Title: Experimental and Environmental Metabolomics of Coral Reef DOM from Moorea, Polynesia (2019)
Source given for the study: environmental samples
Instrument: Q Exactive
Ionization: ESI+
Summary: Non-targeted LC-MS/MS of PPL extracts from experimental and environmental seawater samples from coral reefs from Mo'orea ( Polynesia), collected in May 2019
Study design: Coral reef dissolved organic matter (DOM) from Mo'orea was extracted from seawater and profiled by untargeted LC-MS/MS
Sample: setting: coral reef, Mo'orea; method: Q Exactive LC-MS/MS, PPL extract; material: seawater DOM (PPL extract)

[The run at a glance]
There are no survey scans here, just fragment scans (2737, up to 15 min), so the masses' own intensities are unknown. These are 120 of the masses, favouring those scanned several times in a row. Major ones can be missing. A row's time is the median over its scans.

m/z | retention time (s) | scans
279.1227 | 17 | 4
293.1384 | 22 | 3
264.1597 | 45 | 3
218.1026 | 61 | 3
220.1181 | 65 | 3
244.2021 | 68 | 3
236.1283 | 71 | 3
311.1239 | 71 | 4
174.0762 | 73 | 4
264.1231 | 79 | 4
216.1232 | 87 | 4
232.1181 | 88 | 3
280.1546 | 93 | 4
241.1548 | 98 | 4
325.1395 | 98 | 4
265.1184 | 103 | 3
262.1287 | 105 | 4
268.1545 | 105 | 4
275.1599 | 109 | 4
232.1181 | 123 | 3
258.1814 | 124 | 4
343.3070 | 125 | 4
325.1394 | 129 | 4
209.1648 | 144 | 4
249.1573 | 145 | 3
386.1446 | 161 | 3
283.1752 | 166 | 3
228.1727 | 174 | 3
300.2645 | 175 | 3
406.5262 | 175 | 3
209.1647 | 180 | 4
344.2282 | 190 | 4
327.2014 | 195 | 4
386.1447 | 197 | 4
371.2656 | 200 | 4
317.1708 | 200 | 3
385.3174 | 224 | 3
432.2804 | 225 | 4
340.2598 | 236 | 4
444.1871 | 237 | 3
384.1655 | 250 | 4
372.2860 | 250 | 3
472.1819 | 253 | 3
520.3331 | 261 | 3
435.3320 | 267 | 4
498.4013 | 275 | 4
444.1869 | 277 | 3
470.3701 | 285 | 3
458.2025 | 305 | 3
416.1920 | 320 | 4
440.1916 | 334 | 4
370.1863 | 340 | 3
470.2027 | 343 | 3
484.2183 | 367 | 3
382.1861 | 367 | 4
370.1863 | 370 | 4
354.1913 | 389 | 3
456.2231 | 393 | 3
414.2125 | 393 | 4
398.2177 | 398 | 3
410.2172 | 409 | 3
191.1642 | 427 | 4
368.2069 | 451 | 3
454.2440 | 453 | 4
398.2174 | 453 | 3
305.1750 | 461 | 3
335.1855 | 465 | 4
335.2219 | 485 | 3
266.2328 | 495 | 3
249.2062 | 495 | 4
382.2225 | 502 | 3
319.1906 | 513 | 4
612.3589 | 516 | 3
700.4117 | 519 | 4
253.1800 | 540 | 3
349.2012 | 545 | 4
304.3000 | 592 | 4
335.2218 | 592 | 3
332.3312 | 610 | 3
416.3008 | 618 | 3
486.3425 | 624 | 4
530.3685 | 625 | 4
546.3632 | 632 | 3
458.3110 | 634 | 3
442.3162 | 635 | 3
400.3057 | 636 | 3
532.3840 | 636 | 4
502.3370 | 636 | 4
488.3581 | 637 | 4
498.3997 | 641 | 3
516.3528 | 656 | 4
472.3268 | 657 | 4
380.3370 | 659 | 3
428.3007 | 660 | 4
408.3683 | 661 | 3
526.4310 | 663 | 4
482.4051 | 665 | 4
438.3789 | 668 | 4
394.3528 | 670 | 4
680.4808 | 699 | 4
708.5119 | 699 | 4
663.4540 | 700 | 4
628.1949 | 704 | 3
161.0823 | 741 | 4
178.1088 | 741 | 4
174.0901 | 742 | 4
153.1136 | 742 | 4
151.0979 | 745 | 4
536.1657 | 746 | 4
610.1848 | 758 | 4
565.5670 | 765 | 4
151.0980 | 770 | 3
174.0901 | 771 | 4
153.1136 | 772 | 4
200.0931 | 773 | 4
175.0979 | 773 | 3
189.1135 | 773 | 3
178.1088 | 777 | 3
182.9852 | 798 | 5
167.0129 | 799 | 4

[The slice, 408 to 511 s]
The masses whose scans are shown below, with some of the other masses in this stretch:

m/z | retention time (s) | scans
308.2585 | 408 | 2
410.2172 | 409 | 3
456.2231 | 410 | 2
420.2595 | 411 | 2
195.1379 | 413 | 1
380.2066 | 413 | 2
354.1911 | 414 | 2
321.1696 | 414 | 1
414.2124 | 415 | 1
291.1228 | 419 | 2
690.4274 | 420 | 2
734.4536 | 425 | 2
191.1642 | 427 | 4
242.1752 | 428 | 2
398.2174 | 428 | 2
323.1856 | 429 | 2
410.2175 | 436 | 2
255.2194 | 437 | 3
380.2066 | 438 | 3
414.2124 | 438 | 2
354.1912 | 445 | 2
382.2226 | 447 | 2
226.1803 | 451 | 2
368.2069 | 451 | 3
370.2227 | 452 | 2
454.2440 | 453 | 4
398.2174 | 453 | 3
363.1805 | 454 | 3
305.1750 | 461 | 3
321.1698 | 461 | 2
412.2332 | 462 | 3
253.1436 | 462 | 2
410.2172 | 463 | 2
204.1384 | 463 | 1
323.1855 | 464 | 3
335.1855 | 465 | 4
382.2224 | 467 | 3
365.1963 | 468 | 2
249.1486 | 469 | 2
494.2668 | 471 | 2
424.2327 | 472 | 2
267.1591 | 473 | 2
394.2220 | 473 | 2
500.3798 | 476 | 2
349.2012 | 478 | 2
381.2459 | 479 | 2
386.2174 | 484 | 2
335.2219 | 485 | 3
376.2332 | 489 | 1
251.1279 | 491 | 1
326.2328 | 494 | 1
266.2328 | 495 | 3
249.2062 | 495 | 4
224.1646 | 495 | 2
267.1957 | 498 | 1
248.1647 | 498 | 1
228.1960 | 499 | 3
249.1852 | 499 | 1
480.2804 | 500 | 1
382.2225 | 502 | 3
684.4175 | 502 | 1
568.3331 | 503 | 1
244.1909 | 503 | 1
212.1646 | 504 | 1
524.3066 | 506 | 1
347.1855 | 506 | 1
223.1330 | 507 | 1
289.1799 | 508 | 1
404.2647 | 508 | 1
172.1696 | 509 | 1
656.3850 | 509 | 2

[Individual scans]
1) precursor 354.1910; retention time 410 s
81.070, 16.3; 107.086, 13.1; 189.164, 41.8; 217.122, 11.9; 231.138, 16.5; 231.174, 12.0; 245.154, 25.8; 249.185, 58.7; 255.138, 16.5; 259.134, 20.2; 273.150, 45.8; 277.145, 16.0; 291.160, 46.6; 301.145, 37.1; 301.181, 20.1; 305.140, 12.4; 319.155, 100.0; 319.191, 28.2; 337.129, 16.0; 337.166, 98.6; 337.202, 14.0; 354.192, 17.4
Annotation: Likely formula C18H24O6 ([M+NH4]+, ion C18H28NO6+).
Assigned peaks:
m/z 354.192 C18H28NO6+ precursor
m/z 337.166 C18H25O6+ (loss of NH3)
m/z 319.155 C18H23O5+ (loss of H2O + NH3)
m/z 305.140 C17H21O5+
m/z 301.145 C18H21O4+ (loss of 2 H2O + NH3)
m/z 291.160 C17H23O4+ (loss of CH5NO2)
m/z 277.145 C16H21O4+ (loss of C2H7NO2)
m/z 273.150 C17H21O3+
m/z 255.138 C17H19O2+
m/z 249.185 C16H25O2+
m/z 245.154 C16H21O2+
m/z 231.174 C16H23O+
m/z 231.138 C15H19O2+
m/z 217.122 C14H17O2+
m/z 189.164 C14H21+
m/z 107.086 C8H11+
m/z 81.070 C6H9+

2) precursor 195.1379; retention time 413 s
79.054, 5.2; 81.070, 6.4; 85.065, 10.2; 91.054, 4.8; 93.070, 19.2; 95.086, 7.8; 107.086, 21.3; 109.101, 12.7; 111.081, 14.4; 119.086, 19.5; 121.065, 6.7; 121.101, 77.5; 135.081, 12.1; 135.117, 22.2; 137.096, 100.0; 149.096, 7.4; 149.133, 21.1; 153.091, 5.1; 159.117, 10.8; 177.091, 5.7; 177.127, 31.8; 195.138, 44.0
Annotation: The ion is C12H19O2+.
Assigned peaks:
m/z 195.138 C12H19O2+ precursor
m/z 177.127 C12H17O+ (loss of H2O)
m/z 159.117 C12H15+ (loss of 2 H2O)
m/z 153.091 C9H13O2+ (loss of C3H6)
m/z 149.133 C11H17+ (loss of CH2O2)
m/z 149.096 C10H13O+ (loss of C2H6O)
m/z 137.096 C9H13O+ (loss of C3H6O)
m/z 135.117 C10H15+ (loss of C2H4O2)
m/z 135.081 C9H11O+ (loss of C3H8O)
m/z 121.101 C9H13+ (loss of C3H6O2)
m/z 121.065 C8H9O+ (loss of C4H10O)
m/z 119.086 C9H11+ (loss of C3H8O2)
m/z 111.081 C7H11O+ (loss of C5H8O)
m/z 109.101 C8H13+ (loss of C4H6O2)
m/z 107.086 C8H11+ (loss of C4H8O2)
m/z 95.086 C7H11+
m/z 93.070 C7H9+
m/z 91.054 C7H7+
m/z 85.065 C5H9O+
m/z 81.070 C6H9+
m/z 79.054 C6H7+

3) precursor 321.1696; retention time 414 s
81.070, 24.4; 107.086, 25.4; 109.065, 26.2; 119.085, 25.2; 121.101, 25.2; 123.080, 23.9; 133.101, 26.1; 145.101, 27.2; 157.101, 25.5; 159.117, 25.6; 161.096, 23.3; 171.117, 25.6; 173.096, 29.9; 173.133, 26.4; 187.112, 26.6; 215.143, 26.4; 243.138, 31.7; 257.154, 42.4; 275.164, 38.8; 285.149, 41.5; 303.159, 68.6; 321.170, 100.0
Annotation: The ion is C18H25O5+.
Assigned peaks:
m/z 321.170 C18H25O5+ precursor
m/z 303.159 C18H23O4+ (loss of H2O)
m/z 285.149 C18H21O3+ (loss of 2 H2O)
m/z 275.164 C17H23O3+ (loss of CH2O2)
m/z 257.154 C17H21O2+ (loss of CH2O2 + H2O)
m/z 243.138 C16H19O2+ (loss of C2H6O3)
m/z 215.143 C15H19O+
m/z 187.112 C13H15O+
m/z 173.133 C13H17+
m/z 173.096 C12H13O+
m/z 171.117 C13H15+
m/z 161.096 C11H13O+
m/z 159.117 C12H15+
m/z 157.101 C12H13+
m/z 145.101 C11H13+
m/z 133.101 C10H13+
m/z 123.080 C8H11O+
m/z 121.101 C9H13+
m/z 119.085 C9H11+
m/z 109.065 C7H9O+
m/z 107.086 C8H11+
m/z 81.070 C6H9+

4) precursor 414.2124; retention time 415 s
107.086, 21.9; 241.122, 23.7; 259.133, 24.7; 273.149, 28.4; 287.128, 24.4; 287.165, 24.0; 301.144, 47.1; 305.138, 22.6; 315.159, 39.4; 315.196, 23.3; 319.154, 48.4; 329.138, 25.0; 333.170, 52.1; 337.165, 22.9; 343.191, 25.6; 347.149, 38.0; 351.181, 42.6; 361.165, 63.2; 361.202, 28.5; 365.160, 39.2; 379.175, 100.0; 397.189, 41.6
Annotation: Likely formula C20H28O8 ([M+NH4]+, ion C20H32NO8+).
Assigned peaks:
m/z 379.175 C20H27O7+ (loss of H2O + NH3)
m/z 365.160 C19H25O7+
m/z 361.165 C20H25O6+ (loss of 2 H2O + NH3)
m/z 351.181 C19H27O6+ (loss of CH5NO2)
m/z 347.149 C19H23O6+
m/z 337.165 C18H25O6+ (loss of C2H7NO2)
m/z 333.170 C19H25O5+
m/z 329.138 C19H21O5+
m/z 319.154 C18H23O5+
m/z 315.159 C19H23O4+
m/z 305.138 C17H21O5+
m/z 301.144 C18H21O4+
m/z 287.165 C18H23O3+
m/z 287.128 C17H19O4+
m/z 273.149 C17H21O3+
m/z 107.086 C8H11+

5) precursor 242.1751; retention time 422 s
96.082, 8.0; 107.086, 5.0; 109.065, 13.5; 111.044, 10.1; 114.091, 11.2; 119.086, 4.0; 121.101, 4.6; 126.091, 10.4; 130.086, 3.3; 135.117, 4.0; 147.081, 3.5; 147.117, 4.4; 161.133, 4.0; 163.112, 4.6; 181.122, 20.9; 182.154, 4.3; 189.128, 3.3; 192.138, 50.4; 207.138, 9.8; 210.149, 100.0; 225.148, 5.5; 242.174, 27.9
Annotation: The ion is C13H24NO3+. This scan alone may not settle the call.
Assigned peaks:
m/z 242.174 C13H24NO3+ precursor
m/z 225.148 C13H21O3+ (loss of NH3)
m/z 210.149 C12H20NO2+ (loss of CH4O)
m/z 207.138 C13H19O2+ (loss of H2O + NH3)
m/z 192.138 C12H18NO+
m/z 182.154 C11H20NO+ (loss of C2H4O2)
m/z 181.122 C11H17O2+ (loss of C2H7NO)
m/z 163.112 C11H15O+
m/z 161.133 C12H17+
m/z 147.117 C11H15+
m/z 126.091 C7H12NO+
m/z 121.101 C9H13+
m/z 119.086 C9H11+
m/z 114.091 C6H12NO+
m/z 111.044 C6H7O2+
m/z 109.065 C7H9O+
m/z 107.086 C8H11+

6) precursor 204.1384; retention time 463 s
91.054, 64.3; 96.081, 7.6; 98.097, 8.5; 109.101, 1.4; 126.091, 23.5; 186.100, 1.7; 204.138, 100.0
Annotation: Likely formula C13H17NO ([M+H]+, ion C13H18NO+).
Assigned peaks:
m/z 204.138 C13H18NO+ precursor
m/z 126.091 C7H12NO+ (loss of C6H6)
m/z 98.097 C6H12N+
m/z 96.081 C6H10N+
m/z 91.054 C7H7+

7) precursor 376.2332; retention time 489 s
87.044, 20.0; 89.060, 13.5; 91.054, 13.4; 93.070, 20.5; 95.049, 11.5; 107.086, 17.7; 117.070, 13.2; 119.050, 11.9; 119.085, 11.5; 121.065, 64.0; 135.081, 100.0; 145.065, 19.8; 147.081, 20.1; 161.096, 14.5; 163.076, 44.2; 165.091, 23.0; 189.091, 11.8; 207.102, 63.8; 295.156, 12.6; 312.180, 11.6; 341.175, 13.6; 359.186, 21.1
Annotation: Ion formula probably C18H34NO7+.
Assigned peaks:
m/z 312.180 C16H26NO5+
m/z 189.091 C12H13O2+
m/z 165.091 C10H13O2+
m/z 163.076 C10H11O2+
m/z 161.096 C11H13O+
m/z 147.081 C10H11O+
m/z 145.065 C10H9O+
m/z 135.081 C9H11O+
m/z 121.065 C8H9O+
m/z 119.085 C9H11+
m/z 119.050 C8H7O+
m/z 117.070 C9H9+
m/z 107.086 C8H11+
m/z 95.049 C6H7O+
m/z 93.070 C7H9+
m/z 91.054 C7H7+
m/z 89.060 C4H9O2+
m/z 87.044 C4H7O2+

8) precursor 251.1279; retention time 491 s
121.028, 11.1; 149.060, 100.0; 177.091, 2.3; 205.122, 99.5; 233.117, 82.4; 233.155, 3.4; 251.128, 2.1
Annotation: The ion is C14H19O4+.
Assigned peaks:
m/z 251.128 C14H19O4+ precursor
m/z 233.117 C14H17O3+ (loss of H2O)
m/z 205.122 C13H17O2+ (loss of CH2O2)
m/z 149.060 C9H9O2+
m/z 121.028 C7H5O2+

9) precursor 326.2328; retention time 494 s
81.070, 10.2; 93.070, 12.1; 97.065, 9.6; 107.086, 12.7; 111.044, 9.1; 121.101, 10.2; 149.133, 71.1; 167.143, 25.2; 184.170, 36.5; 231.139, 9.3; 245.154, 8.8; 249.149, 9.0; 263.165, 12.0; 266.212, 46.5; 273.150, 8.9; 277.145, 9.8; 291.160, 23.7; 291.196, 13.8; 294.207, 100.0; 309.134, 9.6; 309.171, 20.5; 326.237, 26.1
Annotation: The ion is C18H32NO4+.
Assigned peaks:
m/z 294.207 C17H28NO3+ (loss of CH4O)
m/z 291.196 C18H27O3+ (loss of H2O + NH3)
m/z 266.212 C16H28NO2+ (loss of C2H4O2)
m/z 249.149 C15H21O3+
m/z 245.154 C16H21O2+
m/z 231.139 C15H19O2+
m/z 184.170 C11H22NO+
m/z 167.143 C11H19O+
m/z 149.133 C11H17+
m/z 121.101 C9H13+
m/z 111.044 C6H7O2+
m/z 107.086 C8H11+
m/z 97.065 C6H9O+
m/z 93.070 C7H9+
m/z 81.070 C6H9+

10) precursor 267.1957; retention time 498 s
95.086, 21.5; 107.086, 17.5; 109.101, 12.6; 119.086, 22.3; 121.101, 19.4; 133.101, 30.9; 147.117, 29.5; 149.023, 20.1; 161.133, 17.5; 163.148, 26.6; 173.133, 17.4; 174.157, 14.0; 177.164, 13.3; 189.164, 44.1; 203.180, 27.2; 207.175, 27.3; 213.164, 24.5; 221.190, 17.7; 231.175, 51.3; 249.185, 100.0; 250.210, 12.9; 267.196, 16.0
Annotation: Likely formula C16H26O3 ([M+H]+, ion C16H27O3+).
Assigned peaks:
m/z 267.196 C16H27O3+ precursor
m/z 249.185 C16H25O2+ (loss of H2O)
m/z 231.175 C16H23O+ (loss of 2 H2O)
m/z 221.190 C15H25O+ (loss of CH2O2)
m/z 213.164 C16H21+ (loss of 3 H2O)
m/z 207.175 C14H23O+ (loss of C2H4O2)
m/z 203.180 C15H23+ (loss of CH2O2 + H2O)
m/z 189.164 C14H21+ (loss of C2H6O3)
m/z 177.164 C13H21+ (loss of C3H6O3)
m/z 173.133 C13H17+
m/z 163.148 C12H19+
m/z 161.133 C12H17+
m/z 147.117 C11H15+
m/z 133.101 C10H13+
m/z 121.101 C9H13+
m/z 119.086 C9H11+
m/z 109.101 C8H13+
m/z 107.086 C8H11+
m/z 95.086 C7H11+

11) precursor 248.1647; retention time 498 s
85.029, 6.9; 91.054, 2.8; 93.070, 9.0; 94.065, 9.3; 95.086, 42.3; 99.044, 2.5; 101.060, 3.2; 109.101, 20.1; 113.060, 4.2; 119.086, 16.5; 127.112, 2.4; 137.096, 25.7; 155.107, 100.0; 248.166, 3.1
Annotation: The ion is C15H22NO2+.
Assigned peaks:
m/z 248.166 C15H22NO2+ precursor
m/z 155.107 C9H15O2+ (loss of C6H7N)
m/z 137.096 C9H13O+
m/z 119.086 C9H11+
m/z 113.060 C6H9O2+
m/z 109.101 C8H13+
m/z 95.086 C7H11+
m/z 94.065 C6H8N+
m/z 93.070 C7H9+
m/z 85.029 C4H5O2+

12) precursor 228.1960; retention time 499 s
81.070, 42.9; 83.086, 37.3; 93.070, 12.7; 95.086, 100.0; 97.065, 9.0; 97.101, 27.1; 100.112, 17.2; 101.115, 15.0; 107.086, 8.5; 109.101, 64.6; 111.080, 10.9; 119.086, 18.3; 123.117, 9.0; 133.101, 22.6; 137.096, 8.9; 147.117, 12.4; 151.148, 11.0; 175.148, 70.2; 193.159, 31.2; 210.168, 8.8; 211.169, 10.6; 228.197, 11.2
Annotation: The ion is C13H26NO2+.
Assigned peaks:
m/z 228.197 C13H26NO2+ precursor
m/z 211.169 C13H23O2+ (loss of NH3)
m/z 193.159 C13H21O+ (loss of H2O + NH3)
m/z 175.148 C13H19+ (loss of 2 H2O + NH3)
m/z 151.148 C11H19+ (loss of C2H7NO2)
m/z 147.117 C11H15+
m/z 133.101 C10H13+
m/z 123.117 C9H15+
m/z 119.086 C9H11+
m/z 111.080 C7H11O+
m/z 109.101 C8H13+
m/z 107.086 C8H11+
m/z 100.112 C6H14N+
m/z 97.101 C7H13+
m/z 97.065 C6H9O+
m/z 95.086 C7H11+
m/z 93.070 C7H9+
m/z 83.086 C6H11+
m/z 81.070 C6H9+

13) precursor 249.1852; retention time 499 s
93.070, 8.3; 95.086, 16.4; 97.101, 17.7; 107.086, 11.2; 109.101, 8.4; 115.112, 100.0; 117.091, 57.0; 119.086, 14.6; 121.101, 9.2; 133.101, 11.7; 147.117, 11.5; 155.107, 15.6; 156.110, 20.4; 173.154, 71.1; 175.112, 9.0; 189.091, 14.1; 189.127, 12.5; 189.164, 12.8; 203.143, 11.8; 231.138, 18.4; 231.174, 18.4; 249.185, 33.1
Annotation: The ion is C16H25O2+.
Assigned peaks:
m/z 249.185 C16H25O2+ precursor
m/z 231.174 C16H23O+ (loss of H2O)
m/z 203.143 C14H19O+ (loss of C2H6O)
m/z 189.164 C14H21+ (loss of C2H4O2)
m/z 189.127 C13H17O+ (loss of C3H8O)
m/z 175.112 C12H15O+ (loss of C4H10O)
m/z 173.154 C10H21O2+ (loss of C6H4)
m/z 155.107 C9H15O2+ (loss of C7H10)
m/z 147.117 C11H15+
m/z 133.101 C10H13+
m/z 121.101 C9H13+
m/z 119.086 C9H11+
m/z 117.091 C6H13O2+
m/z 115.112 C7H15O+
m/z 109.101 C8H13+
m/z 107.086 C8H11+
m/z 97.101 C7H13+
m/z 95.086 C7H11+
m/z 93.070 C7H9+

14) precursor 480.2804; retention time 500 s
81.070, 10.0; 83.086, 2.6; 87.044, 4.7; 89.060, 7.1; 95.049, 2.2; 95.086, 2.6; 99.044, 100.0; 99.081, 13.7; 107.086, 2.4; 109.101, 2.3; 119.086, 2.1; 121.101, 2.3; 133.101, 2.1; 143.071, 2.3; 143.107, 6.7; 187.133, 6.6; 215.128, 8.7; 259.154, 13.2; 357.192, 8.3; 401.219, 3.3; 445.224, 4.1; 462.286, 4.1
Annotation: Likely formula C22H38O10 ([M+NH4]+, ion C22H42NO10+).
Assigned peaks:
m/z 259.154 C13H23O5+
m/z 215.128 C11H19O4+
m/z 187.133 C10H19O3+
m/z 143.107 C8H15O2+
m/z 99.081 C6H11O+
m/z 99.044 C5H7O2+
m/z 89.060 C4H9O2+
m/z 87.044 C4H7O2+
m/z 81.070 C6H9+

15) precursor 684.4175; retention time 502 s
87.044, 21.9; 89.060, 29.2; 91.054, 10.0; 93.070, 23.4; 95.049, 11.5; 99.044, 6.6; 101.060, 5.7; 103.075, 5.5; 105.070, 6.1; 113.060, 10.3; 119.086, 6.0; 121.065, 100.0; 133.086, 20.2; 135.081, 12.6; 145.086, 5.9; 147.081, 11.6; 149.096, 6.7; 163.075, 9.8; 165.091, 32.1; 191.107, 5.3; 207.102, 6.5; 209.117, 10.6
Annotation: [M+NH4]+ of C32H58O14; best candidate, uncertain: OCCOCCOCCOCCOCCOCCOCCOCCOCCOCCOCCOCCOCCOc1ccccc1. Likely class: Phenol ethers.
Assigned peaks:
m/z 209.117 C12H17O3+
m/z 207.102 C12H15O3+
m/z 191.107 C12H15O2+
m/z 165.091 C10H13O2+
m/z 163.075 C10H11O2+
m/z 149.096 C10H13O+
m/z 147.081 C10H11O+
m/z 145.086 C7H13O3+
m/z 135.081 C9H11O+
m/z 133.086 C6H13O3+
m/z 121.065 C8H9O+
m/z 119.086 C9H11+
m/z 113.060 C6H9O2+
m/z 105.070 C8H9+
m/z 103.075 C5H11O2+
m/z 101.060 C5H9O2+
m/z 99.044 C5H7O2+
m/z 95.049 C6H7O+
m/z 93.070 C7H9+
m/z 91.054 C7H7+
m/z 89.060 C4H9O2+
m/z 87.044 C4H7O2+
Candidates for C32H58O14 [M+NH4]+, with the chance of each:
57% OCCOCCOCCOCCOCCOCCOCCOCCOCCOCCOCCOCCOCCOc1ccccc1
43% not listed

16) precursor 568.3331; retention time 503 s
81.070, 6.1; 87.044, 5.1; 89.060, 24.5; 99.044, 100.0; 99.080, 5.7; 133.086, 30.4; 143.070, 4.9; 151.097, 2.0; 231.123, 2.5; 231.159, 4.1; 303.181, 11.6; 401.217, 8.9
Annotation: Likely formula C26H46O12 ([M+NH4]+, ion C26H50NO12+).
Assigned peaks:
m/z 303.181 C15H27O6+
m/z 231.159 C12H23O4+
m/z 143.070 C7H11O3+
m/z 133.086 C6H13O3+
m/z 99.080 C6H11O+
m/z 99.044 C5H7O2+
m/z 89.060 C4H9O2+
m/z 87.044 C4H7O2+
m/z 81.070 C6H9+

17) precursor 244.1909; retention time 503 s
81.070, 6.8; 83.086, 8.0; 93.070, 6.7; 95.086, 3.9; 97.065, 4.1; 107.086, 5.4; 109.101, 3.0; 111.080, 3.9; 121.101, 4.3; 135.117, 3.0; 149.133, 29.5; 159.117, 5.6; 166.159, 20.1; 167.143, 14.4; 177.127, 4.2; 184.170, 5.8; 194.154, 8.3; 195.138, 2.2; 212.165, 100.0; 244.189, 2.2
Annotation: Likely formula C13H25NO3 ([M+H]+, ion C13H26NO3+).
Assigned peaks:
m/z 244.189 C13H26NO3+ precursor
m/z 212.165 C12H22NO2+ (loss of CH4O)
m/z 194.154 C12H20NO+
m/z 184.170 C11H22NO+ (loss of C2H4O2)
m/z 177.127 C12H17O+
m/z 167.143 C11H19O+ (loss of C2H7NO2)
m/z 166.159 C11H20N+ (loss of C2H6O3)
m/z 159.117 C12H15+
m/z 149.133 C11H17+
m/z 121.101 C9H13+
m/z 107.086 C8H11+
m/z 97.065 C6H9O+
m/z 93.070 C7H9+
m/z 83.086 C6H11+
m/z 81.070 C6H9+

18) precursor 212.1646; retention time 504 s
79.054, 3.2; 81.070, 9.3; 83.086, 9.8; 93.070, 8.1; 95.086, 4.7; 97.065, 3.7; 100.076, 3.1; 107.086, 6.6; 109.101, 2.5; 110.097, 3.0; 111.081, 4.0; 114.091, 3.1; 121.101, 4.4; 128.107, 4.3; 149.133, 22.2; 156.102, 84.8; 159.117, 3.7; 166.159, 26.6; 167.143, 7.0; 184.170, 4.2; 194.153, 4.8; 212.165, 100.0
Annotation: The ion is C12H22NO2+.
Assigned peaks:
m/z 212.165 C12H22NO2+ precursor
m/z 194.153 C12H20NO+ (loss of H2O)
m/z 184.170 C11H22NO+ (loss of CO)
m/z 167.143 C11H19O+ (loss of CH3NO)
m/z 166.159 C11H20N+ (loss of CH2O2)
m/z 159.117 C12H15+ (loss of 2 H2O + NH3)
m/z 156.102 C8H14NO2+ (loss of C4H8)
m/z 149.133 C11H17+ (loss of CH5NO2)
m/z 128.107 C7H14NO+ (loss of C5H8O)
m/z 121.101 C9H13+ (loss of C3H9NO2)
m/z 111.081 C7H11O+
m/z 107.086 C8H11+
m/z 97.065 C6H9O+
m/z 95.086 C7H11+
m/z 93.070 C7H9+
m/z 83.086 C6H11+
m/z 81.070 C6H9+

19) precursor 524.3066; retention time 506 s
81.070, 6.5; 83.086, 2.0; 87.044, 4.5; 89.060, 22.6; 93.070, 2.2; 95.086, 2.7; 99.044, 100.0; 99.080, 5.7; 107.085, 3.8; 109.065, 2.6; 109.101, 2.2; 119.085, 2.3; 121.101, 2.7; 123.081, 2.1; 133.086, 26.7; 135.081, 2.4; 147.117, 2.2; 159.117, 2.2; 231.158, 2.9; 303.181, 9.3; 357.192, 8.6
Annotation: Likely formula C24H42O11 ([M+NH4]+, ion C24H46NO11+).
Assigned peaks:
m/z 303.181 C15H27O6+
m/z 133.086 C6H13O3+
m/z 99.080 C6H11O+
m/z 99.044 C5H7O2+
m/z 89.060 C4H9O2+
m/z 87.044 C4H7O2+
m/z 81.070 C6H9+

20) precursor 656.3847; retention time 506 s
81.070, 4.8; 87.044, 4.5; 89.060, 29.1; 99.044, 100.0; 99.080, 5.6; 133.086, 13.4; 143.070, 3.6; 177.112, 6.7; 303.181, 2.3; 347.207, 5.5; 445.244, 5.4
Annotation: Likely formula C30H54O14 ([M+NH4]+, ion C30H58NO14+).
Assigned peaks:
m/z 347.207 C17H31O7+
m/z 177.112 C8H17O4+
m/z 133.086 C6H13O3+
m/z 99.080 C6H11O+
m/z 99.044 C5H7O2+
m/z 89.060 C4H9O2+
m/z 87.044 C4H7O2+
m/z 81.070 C6H9+

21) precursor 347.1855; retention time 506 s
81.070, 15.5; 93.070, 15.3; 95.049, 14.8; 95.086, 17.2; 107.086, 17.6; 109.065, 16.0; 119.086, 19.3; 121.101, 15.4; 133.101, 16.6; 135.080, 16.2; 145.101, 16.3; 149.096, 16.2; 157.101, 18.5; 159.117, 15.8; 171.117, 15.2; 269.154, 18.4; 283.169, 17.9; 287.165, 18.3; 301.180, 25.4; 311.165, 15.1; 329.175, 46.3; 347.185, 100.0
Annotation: The ion is C20H27O5+.
Assigned peaks:
m/z 347.185 C20H27O5+ precursor
m/z 329.175 C20H25O4+ (loss of H2O)
m/z 311.165 C20H23O3+ (loss of 2 H2O)
m/z 301.180 C19H25O3+ (loss of CH2O2)
m/z 287.165 C18H23O3+ (loss of C2H4O2)
m/z 283.169 C19H23O2+ (loss of CH2O2 + H2O)
m/z 269.154 C18H21O2+ (loss of C2H6O3)
m/z 171.117 C13H15+
m/z 159.117 C12H15+
m/z 157.101 C12H13+
m/z 149.096 C10H13O+
m/z 145.101 C11H13+
m/z 135.080 C9H11O+
m/z 133.101 C10H13+
m/z 121.101 C9H13+
m/z 119.086 C9H11+
m/z 109.065 C7H9O+
m/z 107.086 C8H11+
m/z 95.086 C7H11+
m/z 95.049 C6H7O+
m/z 93.070 C7H9+
m/z 81.070 C6H9+

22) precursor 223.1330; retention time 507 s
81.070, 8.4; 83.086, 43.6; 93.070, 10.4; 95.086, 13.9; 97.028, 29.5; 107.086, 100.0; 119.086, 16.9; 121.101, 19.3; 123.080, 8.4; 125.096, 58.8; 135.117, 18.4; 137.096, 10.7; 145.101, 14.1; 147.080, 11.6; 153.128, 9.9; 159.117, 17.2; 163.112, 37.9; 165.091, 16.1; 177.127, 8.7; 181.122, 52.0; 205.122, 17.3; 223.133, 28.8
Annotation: The ion is C13H19O3+.
Assigned peaks:
m/z 223.133 C13H19O3+ precursor
m/z 205.122 C13H17O2+ (loss of H2O)
m/z 181.122 C11H17O2+ (loss of C2H2O)
m/z 177.127 C12H17O+ (loss of CH2O2)
m/z 165.091 C10H13O2+ (loss of C3H6O)
m/z 163.112 C11H15O+ (loss of C2H4O2)
m/z 159.117 C12H15+ (loss of CH2O2 + H2O)
m/z 153.128 C10H17O+ (loss of C3H2O2)
m/z 147.080 C10H11O+ (loss of C3H8O2)
m/z 145.101 C11H13+ (loss of C2H6O3)
m/z 137.096 C9H13O+ (loss of C4H6O2)
m/z 135.117 C10H15+ (loss of C3H4O3)
m/z 125.096 C8H13O+ (loss of C5H6O2)
m/z 123.080 C8H11O+
m/z 121.101 C9H13+
m/z 119.086 C9H11+
m/z 107.086 C8H11+
m/z 97.028 C5H5O2+
m/z 95.086 C7H11+
m/z 93.070 C7H9+
m/z 83.086 C6H11+
m/z 81.070 C6H9+

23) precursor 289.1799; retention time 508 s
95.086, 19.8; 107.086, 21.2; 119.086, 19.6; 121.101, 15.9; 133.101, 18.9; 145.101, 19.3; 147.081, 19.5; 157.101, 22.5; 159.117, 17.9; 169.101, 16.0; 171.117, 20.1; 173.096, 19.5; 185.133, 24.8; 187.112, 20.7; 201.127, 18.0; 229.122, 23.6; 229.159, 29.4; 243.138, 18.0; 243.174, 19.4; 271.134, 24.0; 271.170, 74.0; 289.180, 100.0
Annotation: The ion is C18H25O3+.
Assigned peaks:
m/z 289.180 C18H25O3+ precursor
m/z 271.170 C18H23O2+ (loss of H2O)
m/z 243.174 C17H23O+ (loss of CH2O2)
m/z 243.138 C16H19O2+ (loss of C2H6O)
m/z 229.159 C16H21O+ (loss of C2H4O2)
m/z 229.122 C15H17O2+ (loss of C3H8O)
m/z 201.127 C14H17O+ (loss of C4H8O2)
m/z 187.112 C13H15O+
m/z 185.133 C14H17+
m/z 173.096 C12H13O+
m/z 171.117 C13H15+
m/z 169.101 C13H13+
m/z 159.117 C12H15+
m/z 157.101 C12H13+
m/z 147.081 C10H11O+
m/z 145.101 C11H13+
m/z 133.101 C10H13+
m/z 121.101 C9H13+
m/z 119.086 C9H11+
m/z 107.086 C8H11+
m/z 95.086 C7H11+

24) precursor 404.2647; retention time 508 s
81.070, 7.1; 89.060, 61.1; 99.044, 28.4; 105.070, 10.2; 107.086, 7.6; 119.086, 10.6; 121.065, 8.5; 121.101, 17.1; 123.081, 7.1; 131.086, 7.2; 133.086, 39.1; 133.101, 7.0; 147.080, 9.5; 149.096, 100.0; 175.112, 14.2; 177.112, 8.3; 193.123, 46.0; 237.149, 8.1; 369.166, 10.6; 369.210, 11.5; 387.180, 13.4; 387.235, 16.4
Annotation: Likely formula C20H34O7 ([M+NH4]+, ion C20H38NO7+).
Assigned peaks:
m/z 193.123 C12H17O2+
m/z 177.112 C8H17O4+
m/z 175.112 C12H15O+
m/z 149.096 C10H13O+
m/z 147.080 C10H11O+
m/z 133.101 C10H13+
m/z 133.086 C6H13O3+
m/z 131.086 C10H11+
m/z 123.081 C8H11O+
m/z 121.101 C9H13+
m/z 121.065 C8H9O+
m/z 119.086 C9H11+
m/z 107.086 C8H11+
m/z 105.070 C8H9+
m/z 99.044 C5H7O2+
m/z 89.060 C4H9O2+
m/z 81.070 C6H9+

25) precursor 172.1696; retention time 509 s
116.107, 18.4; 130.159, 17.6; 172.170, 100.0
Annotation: Likely formula C10H21NO ([M+H]+, ion C10H22NO+). Likely class: Carboxylic acids and derivatives.
Assigned peaks:
m/z 172.170 C10H22NO+ precursor
m/z 130.159 C8H20N+ (loss of C2H2O)
m/z 116.107 C6H14NO+ (loss of C4H8)
Candidates for C10H21NO [M+H]+, with the chance of each:
39% N,N-Dibutylacetamide, CCCCN(CCCC)C(C)=O
61% not listed

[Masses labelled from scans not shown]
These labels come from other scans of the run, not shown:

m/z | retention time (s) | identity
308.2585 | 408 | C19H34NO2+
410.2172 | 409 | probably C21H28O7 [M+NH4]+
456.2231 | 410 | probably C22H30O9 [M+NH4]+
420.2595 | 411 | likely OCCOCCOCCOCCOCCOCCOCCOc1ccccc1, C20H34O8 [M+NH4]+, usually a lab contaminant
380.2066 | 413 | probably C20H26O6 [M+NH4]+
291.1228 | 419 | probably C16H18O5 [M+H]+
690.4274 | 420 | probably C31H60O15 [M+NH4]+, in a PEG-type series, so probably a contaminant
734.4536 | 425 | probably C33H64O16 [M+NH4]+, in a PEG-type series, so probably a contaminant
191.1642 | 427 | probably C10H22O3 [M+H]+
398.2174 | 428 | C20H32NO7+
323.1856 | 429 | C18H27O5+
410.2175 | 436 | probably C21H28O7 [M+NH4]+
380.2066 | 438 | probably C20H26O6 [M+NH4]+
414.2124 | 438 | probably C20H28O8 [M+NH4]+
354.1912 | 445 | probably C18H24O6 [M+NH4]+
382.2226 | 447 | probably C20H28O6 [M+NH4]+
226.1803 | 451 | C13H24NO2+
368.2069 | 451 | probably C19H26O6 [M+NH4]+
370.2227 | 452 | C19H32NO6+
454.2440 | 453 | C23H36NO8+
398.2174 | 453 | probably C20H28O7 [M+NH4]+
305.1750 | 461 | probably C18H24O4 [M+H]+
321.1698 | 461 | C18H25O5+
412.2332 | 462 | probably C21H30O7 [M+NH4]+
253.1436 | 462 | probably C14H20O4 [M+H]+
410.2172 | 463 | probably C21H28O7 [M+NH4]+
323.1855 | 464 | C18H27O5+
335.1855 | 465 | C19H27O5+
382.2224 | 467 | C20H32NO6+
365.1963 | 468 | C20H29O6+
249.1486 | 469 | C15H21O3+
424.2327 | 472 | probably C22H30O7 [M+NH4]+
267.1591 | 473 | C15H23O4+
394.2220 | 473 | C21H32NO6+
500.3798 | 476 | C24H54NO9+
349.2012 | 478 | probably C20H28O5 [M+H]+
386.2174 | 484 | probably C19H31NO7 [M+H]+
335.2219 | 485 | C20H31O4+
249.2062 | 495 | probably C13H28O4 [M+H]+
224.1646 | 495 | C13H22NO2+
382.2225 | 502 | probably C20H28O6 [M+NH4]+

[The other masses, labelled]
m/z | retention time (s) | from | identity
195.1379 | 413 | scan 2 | C12H19O2+
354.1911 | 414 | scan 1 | probably C18H24O6 [M+NH4]+
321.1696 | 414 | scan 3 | C18H25O5+
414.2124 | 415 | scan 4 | probably C20H28O8 [M+NH4]+
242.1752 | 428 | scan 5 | probably C13H24NO3+
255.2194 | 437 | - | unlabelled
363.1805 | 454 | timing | probably [M+H-H2O]+ of the molecule that gives 398.2174 (C20H28O7)
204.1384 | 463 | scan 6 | probably C13H17NO [M+H]+
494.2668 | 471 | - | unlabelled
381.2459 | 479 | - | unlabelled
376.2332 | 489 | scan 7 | tentatively C18H34NO7+, in a PEG-type series, so probably a contaminant
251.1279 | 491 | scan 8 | C14H19O4+
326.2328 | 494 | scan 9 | C18H32NO4+
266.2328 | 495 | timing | probably [M+NH4]+ of the molecule that gives 249.2062 (C13H28O4)
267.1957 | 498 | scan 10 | probably C16H26O3 [M+H]+
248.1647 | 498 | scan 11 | C15H22NO2+
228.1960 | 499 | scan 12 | C13H26NO2+
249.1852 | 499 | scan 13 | C16H25O2+
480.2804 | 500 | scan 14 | probably C22H38O10 [M+NH4]+, in a PEG-type series, so probably a contaminant
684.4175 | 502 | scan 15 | tentatively OCCOCCOCCOCCOCCOCCOCCOCCOCCOCCOCCOCCOCCOc1ccccc1, C32H58O14 [M+NH4]+, usually a lab contaminant
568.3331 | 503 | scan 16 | probably C26H46O12 [M+NH4]+, in a PEG-type series, so probably a contaminant
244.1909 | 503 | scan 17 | probably C13H25NO3 [M+H]+
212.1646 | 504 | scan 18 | C12H22NO2+
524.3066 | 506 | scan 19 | probably C24H42O11 [M+NH4]+, in a PEG-type series, so probably a contaminant
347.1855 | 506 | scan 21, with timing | probably [M+H-H2O]+ of the molecule that gives 382.2225 (C20H28O6)
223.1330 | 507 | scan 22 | C13H19O3+
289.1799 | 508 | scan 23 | C18H25O3+
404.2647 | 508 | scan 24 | probably C20H34O7 [M+NH4]+
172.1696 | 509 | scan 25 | probably C10H21NO [M+H]+
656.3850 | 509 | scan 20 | probably C30H54O14 [M+NH4]+, in a PEG-type series, so probably a contaminant

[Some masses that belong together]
- At 453 s, 2 masses probably come from one molecule, C20H28O7: 398.2174 [M+NH4]+ and 363.1805 [M+H-H2O]+.
- At 495 s, 2 masses probably come from one molecule, C13H28O4: 249.2062 [M+H]+ and 266.2328 [M+NH4]+.
- At 502 s, 2 masses probably come from one molecule, C20H28O6: 382.2225 [M+NH4]+ and 347.1855 [M+H-H2O]+.